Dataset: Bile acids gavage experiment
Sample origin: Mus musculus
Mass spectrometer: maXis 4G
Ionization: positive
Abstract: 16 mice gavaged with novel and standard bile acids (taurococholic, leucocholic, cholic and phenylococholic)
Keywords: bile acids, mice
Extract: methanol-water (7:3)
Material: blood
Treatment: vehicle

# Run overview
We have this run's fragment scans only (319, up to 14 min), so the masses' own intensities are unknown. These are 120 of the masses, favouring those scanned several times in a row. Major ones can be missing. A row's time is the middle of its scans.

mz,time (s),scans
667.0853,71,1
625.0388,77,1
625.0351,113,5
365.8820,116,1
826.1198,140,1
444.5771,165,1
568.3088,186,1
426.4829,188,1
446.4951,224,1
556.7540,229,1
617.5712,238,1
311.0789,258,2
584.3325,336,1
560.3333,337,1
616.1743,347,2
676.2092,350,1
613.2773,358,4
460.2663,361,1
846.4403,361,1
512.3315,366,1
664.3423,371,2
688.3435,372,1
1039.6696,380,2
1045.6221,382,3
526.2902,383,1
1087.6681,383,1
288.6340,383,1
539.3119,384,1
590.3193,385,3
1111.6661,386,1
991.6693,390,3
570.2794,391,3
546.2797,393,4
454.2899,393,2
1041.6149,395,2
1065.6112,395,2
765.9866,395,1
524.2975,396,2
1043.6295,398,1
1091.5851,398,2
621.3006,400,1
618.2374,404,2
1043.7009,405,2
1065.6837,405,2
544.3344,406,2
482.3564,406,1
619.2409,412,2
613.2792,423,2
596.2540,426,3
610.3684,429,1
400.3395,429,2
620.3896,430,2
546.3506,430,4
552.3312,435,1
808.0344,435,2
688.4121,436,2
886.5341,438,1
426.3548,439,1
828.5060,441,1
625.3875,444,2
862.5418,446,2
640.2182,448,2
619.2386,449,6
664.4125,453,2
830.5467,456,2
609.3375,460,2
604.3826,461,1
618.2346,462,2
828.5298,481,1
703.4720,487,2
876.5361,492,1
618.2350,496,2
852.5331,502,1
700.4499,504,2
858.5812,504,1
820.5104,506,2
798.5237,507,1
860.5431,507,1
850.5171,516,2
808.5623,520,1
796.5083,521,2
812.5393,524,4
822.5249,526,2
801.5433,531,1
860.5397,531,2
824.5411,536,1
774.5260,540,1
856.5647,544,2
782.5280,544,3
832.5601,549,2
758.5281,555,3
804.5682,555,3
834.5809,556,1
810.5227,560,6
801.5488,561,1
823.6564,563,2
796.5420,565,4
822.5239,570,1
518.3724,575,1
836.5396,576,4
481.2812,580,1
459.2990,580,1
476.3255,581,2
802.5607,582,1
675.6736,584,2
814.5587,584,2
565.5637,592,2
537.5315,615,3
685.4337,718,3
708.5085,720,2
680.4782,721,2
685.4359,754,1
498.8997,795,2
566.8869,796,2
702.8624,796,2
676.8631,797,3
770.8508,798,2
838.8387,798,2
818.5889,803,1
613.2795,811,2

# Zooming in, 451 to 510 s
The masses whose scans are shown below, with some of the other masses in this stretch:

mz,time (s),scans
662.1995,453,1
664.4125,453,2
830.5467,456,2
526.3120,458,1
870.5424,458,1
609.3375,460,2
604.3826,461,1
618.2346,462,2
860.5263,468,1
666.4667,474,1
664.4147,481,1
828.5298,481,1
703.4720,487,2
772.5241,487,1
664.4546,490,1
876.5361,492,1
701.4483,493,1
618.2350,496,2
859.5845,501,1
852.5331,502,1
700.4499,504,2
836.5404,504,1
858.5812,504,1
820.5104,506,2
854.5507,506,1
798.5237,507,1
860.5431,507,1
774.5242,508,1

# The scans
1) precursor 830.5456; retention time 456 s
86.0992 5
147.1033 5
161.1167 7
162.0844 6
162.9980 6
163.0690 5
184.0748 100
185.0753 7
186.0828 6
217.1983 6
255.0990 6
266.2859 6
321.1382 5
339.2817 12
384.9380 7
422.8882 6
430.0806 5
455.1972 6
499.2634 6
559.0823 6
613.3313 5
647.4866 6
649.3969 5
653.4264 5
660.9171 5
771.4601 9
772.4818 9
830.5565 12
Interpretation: Best ion formula, uncertain: C44H81NO11P+. (p = 0.53).
Peaks: 830.5565: C44H81NO11P+ (precursor) | 772.4818: C40H71NO11P+ | 647.4866: C39H67O7+ | 455.1972: C26H32O5P+ | 266.2859: C18H36N+ | 255.0990: C9H20O6P+ | 161.1167: C8H17O3+

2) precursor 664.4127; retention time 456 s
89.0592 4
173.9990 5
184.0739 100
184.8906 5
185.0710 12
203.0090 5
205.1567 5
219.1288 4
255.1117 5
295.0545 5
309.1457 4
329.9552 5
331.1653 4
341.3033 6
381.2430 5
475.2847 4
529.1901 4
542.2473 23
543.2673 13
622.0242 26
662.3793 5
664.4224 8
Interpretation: Likely formula C33H62NO10P ([M+H]+, ion C33H63NO10P+). (p = 0.81). Likely class: Glycerophospholipids.
Peaks: 664.4224: C33H63NO10P+ (precursor) | 475.2847: C24H44O7P+ | 341.3033: C21H41O3+ | 331.1653: C16H28O5P+ | 309.1457: C13H26O6P+ | 89.0592: C4H9O2+

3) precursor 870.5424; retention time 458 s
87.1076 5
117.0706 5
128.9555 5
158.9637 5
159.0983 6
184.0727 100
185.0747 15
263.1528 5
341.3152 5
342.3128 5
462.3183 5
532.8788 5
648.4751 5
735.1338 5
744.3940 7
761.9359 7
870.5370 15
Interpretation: Best ion formula, uncertain: C46H81NO12P+. (p = 0.65).
Peaks: 648.4751: C38H67NO5P+ | 462.3183: C34H40N+ | 117.0706: C9H9+

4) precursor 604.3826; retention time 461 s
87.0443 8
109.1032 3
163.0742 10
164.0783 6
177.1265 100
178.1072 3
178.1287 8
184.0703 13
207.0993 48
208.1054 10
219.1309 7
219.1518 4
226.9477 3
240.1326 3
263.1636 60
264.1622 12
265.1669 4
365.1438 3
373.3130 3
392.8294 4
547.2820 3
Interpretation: Likely Cc1cc(CCC(=O)OCCOCCOCCOC(=O)CCc2cc(C)c(O)c(C(C)(C)C)c2)cc(C(C)(C)C)c1O or a close isomer (C34H50O8, [M+NH4]+). This scan alone may not settle the call. (p = 0.70).
Structure candidates for C34H50O8 [M+NH4]+, most likely first: 38% Cc1cc(CCC(=O)OCCOCCOCCOC(=O)CCc2cc(C)c(O)c(C(C)(C)C)c2)cc(C(C)(C)C)c1O | 3% Cc1cc(O)c(C(C)(C)C)cc1CCC(=O)OCCOCCOCCOC(=O)CCc1cc(C(C)(C)C)c(O)cc1C | 3% Cc1cc(O)c(C(C)(C)C)cc1CCC(=O)OCCOCCOCCOC(=O)CCc1cc(C)c(O)c(C(C)(C)C)c1 | 56% other
Peaks: 263.1636: C16H23O3+ | 177.1265: C12H17O+ | 87.0443: C4H7O2+

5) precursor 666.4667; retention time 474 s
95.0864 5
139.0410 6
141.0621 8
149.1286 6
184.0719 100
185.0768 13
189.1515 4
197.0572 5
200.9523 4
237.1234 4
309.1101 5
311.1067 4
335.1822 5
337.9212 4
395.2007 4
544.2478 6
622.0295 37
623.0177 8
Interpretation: Best ion formula, uncertain: C34H69NO9P+. (p = 0.75).
Peaks: 309.1101: C12H22O7P+ | 197.0572: C6H14O5P+ | 95.0864: C7H11+

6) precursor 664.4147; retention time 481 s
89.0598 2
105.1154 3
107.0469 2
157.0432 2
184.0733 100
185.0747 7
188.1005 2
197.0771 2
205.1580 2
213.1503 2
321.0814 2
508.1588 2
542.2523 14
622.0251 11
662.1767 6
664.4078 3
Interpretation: Likely formula C33H62NO10P ([M+H]+, ion C33H63NO10P+). (p = 0.84) Likely class: Glycerophospholipids.

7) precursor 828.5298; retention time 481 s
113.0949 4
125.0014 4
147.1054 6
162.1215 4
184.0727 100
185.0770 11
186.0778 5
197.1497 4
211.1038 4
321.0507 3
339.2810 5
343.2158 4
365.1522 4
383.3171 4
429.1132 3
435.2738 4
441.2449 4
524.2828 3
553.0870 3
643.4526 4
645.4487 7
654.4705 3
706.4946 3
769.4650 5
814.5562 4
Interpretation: Best ion formula, uncertain: C44H79NO11P+. This scan alone may not settle the call. (p = 0.70).
Structure candidates for C44H78NO11P [M+H]+, most likely first: 24% CCCCCC=CCC1C(=CC2OC2CCCC(=O)OC(COC(=O)CCCCCCCCCCCCCCC)COP(=O)([O-])OCC[N+](C)(C)C)C(=O)CC1O | 3% CCC=CCC(O)C=CC1C2CC(OO2)C1CC=CCCCC(=O)OC(COC(=O)CCCCCCCCCCCCCCC)COP(=O)([O-])OCC[N+](C)(C)C | 73% other
Peaks: 769.4650: C41H70O11P+ | 435.2738: C25H39O6+

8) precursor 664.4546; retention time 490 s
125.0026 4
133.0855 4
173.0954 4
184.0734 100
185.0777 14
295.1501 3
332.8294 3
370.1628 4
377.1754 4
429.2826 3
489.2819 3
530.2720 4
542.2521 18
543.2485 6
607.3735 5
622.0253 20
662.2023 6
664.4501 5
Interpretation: A weak lead: PC 26:1;O, C34H66NO9P, [M+H]+. Another ion of the same compound would help confirm this. (p = 0.58)

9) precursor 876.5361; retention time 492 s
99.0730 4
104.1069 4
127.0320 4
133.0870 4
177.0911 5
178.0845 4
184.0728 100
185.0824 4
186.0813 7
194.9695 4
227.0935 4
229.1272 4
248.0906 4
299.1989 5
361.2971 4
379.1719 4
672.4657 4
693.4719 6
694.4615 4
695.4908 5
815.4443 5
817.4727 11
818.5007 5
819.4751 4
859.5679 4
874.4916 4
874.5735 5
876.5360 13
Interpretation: Best ion formula, uncertain: C48H79NO11P+. (p = 0.64).
Peaks: 876.5360: C48H79NO11P+ (precursor) | 818.5007: C45H73NO10P+ | 817.4727: C45H70O11P+ | 361.2971: C20H41O5+ | 227.0935: C11H15O5+ | 194.9695: C4H4O7P+ | 185.0824: C9H13O4+ | 177.0911: C11H13O2+

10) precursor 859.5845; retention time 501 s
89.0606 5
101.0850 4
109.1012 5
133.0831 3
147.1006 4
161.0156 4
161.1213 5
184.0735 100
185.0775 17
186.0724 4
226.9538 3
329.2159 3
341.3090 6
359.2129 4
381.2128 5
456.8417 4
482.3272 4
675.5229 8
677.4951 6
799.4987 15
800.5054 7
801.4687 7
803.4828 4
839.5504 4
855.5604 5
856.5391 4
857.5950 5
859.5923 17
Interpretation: Best ion formula, uncertain: C46H85NO11P+. What was isolated is the M+1 isotope of that ion. (p = 0.71)

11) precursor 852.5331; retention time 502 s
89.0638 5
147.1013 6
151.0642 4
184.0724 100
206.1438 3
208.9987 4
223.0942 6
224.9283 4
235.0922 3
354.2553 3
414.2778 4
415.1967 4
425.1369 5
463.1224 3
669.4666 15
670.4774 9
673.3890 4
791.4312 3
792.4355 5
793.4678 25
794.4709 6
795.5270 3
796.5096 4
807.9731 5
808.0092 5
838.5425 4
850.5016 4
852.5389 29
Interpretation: Best ion formula, uncertain: C46H79NO11P+. (p = 0.58).
Peaks: 852.5389: C46H79NO11P+ (precursor) | 796.5096: C43H75NO10P+ | 793.4678: C43H70O11P+ | 147.1013: C7H15O3+

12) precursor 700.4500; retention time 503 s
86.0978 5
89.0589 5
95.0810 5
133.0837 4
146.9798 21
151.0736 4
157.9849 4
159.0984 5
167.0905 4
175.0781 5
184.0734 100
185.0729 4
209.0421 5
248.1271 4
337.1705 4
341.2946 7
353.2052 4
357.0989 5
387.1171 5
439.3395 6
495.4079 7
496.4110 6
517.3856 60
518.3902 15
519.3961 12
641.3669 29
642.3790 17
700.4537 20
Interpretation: The ion is C35H68NNaO9P+. (p = 0.98). Likely class: Glycerophospholipids.
Peaks: 700.4537: C35H68NNaO9P+ (precursor) | 642.3790: C31H58NNaO9P+ | 387.1171: C15H25NaO8P+ | 209.0421: C8H10NaO5+ | 151.0736: C7H12NaO2+ | 146.9798: C3HNO6+• | 86.0978: C5H12N+

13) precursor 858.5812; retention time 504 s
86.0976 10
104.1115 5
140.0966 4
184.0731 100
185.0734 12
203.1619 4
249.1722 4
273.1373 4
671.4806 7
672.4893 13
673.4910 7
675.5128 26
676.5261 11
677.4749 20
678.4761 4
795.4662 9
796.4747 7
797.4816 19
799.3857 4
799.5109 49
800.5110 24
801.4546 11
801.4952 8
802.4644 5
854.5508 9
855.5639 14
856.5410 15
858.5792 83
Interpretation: Neutral losses: C3H9N to 799.5109. By mass alone: 86.0976 C5H12N+.

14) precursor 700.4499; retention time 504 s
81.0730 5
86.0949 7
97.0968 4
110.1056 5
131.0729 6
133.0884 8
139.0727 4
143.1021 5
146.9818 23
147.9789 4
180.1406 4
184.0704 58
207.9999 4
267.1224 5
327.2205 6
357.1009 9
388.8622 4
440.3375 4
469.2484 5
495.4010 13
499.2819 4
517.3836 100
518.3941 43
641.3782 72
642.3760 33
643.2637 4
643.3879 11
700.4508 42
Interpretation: Likely formula C35H68NO9P ([M+Na]+, ion C35H68NNaO9P+). (p = 0.95). Likely class: Glycerophospholipids.
Peaks: 700.4508: C35H68NNaO9P+ (precursor) | 642.3760: C31H58NNaO9P+ | 641.3782: C32H59NaO9P+ | 499.2819: C24H45NaO7P+ | 495.4010: C28H56NaO5+ | 146.9818: C2H5NaO4P+ | 139.0727: C6H12NaO2+

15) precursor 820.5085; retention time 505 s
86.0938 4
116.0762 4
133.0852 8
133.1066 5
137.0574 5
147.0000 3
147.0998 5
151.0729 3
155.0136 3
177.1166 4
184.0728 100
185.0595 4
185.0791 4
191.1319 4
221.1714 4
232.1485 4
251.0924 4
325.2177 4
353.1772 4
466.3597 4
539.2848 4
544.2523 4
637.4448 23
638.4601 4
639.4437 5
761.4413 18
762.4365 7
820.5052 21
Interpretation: Probably PS 39:7, C45H74NO10P, as [M+H]+. (p = 0.74).
Peaks: 820.5052: C45H75NO10P+ (precursor) | 762.4365: C41H65NO10P+ | 761.4413: C42H66O10P+ | 353.1772: C22H25O4+ | 251.0924: C13H15O5+ | 185.0595: C12H9O2+

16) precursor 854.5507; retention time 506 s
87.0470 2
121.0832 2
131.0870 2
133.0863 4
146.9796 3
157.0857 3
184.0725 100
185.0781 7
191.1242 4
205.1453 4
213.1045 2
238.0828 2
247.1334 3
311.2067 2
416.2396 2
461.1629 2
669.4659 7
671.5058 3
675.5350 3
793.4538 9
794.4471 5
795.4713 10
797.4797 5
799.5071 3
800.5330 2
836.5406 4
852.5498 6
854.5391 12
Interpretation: Likely formula C46H80NO11P ([M+H]+, ion C46H81NO11P+). (p = 0.79). Likely class: Glycerophospholipids.
Peaks: 836.5406: C46H79NO10P+ | 669.4659: C34H70O10P+ | 205.1453: C10H21O4+

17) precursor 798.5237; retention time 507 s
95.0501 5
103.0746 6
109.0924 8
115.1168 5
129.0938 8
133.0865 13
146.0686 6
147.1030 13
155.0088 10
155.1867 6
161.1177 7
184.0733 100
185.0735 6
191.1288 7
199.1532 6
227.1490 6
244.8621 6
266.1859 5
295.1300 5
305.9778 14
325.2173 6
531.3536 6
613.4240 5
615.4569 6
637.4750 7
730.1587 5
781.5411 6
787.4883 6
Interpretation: Best ion formula, uncertain: C43H77NO10P+. (p = 0.79). Likely class: Glycerophospholipids.
Peaks: 637.4750: C41H66O3P+ | 613.4240: C34H62O7P+ | 325.2173: C22H29O2+ | 305.9778: C9H7O10P+• | 295.1300: C12H24O6P+ | 191.1288: C9H19O4+ | 161.1177: C8H17O3+ | 147.1030: C7H15O3+ | 103.0746: C5H11O2+ | 95.0501: C6H7O+

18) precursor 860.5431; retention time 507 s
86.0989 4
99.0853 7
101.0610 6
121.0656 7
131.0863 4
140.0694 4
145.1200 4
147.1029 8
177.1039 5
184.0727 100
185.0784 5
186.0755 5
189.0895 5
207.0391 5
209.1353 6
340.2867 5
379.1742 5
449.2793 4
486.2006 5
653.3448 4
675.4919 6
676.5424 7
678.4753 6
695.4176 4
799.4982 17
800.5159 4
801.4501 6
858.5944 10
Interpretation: By mass alone: 121.0656 C8H9O+, 101.0610 C5H9O2+.

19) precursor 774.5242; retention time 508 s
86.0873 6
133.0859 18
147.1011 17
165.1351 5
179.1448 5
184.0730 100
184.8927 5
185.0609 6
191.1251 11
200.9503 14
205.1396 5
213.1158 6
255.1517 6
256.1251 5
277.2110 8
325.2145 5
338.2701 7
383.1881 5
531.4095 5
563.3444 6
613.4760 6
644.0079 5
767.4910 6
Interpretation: Likely formula C41H76NO10P ([M+H]+, ion C41H77NO10P+). (p = 0.74). Likely class: Glycerophospholipids.
Peaks: 613.4760: C39H66O3P+ | 338.2701: C20H36NO3+ | 185.0609: C12H9O2+ | 147.1011: C7H15O3+

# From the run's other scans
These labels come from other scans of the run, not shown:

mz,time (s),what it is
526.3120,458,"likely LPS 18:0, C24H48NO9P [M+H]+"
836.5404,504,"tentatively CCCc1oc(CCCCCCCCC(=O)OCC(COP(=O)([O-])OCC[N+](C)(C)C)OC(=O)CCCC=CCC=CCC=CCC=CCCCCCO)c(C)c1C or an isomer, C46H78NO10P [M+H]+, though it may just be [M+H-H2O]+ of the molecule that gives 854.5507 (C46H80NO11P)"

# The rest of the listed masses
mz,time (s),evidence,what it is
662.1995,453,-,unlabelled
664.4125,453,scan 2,probably C33H62NO10P [M+H]+
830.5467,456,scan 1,tentatively C44H81NO11P+
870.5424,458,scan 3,tentatively C46H81NO12P+
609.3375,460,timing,"probably [M+Na]+ of the molecule that gives 604.3826 (C34H50O8), usually a lab contaminant"
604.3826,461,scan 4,"likely Cc1cc(CCC(=O)OCCOCCOCCOC(=O)CCc2cc(C)c(O)c(C(C)(C)C)c2)cc(C(C)(C)C)c1O or an isomer, C34H50O8 [M+NH4]+, usually a lab contaminant"
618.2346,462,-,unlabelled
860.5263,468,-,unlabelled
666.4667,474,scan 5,tentatively C34H69NO9P+
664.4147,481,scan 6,probably C33H62NO10P [M+H]+
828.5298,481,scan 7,tentatively C44H79NO11P+
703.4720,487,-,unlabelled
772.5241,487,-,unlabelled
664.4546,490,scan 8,"tentatively PC 26:1;O, C34H66NO9P [M+H]+"
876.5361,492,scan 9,tentatively C48H79NO11P+
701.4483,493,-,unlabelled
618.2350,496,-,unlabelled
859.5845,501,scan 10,perhaps an isotope peak of C46H85NO11P+
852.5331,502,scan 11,tentatively C46H79NO11P+
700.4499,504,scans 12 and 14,probably C35H68NO9P [M+Na]+
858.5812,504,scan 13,unlabelled
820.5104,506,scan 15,"likely PS 39:7, C45H74NO10P [M+H]+"
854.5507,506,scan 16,probably C46H80NO11P [M+H]+
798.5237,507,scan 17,tentatively C43H77NO10P+
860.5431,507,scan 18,unlabelled
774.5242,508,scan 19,probably C41H76NO10P [M+H]+

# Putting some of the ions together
- At 461 s, 2 masses probably come from one molecule, likely Cc1cc(CCC(=O)OCCOCCOCCOC(=O)CCc2cc(C)c(O)c(C(C)(C)C)c2)cc(C(C)(C)C)c1O or an isomer (C34H50O8), usually a lab contaminant: 604.3826 [M+NH4]+ and 609.3375 [M+Na]+.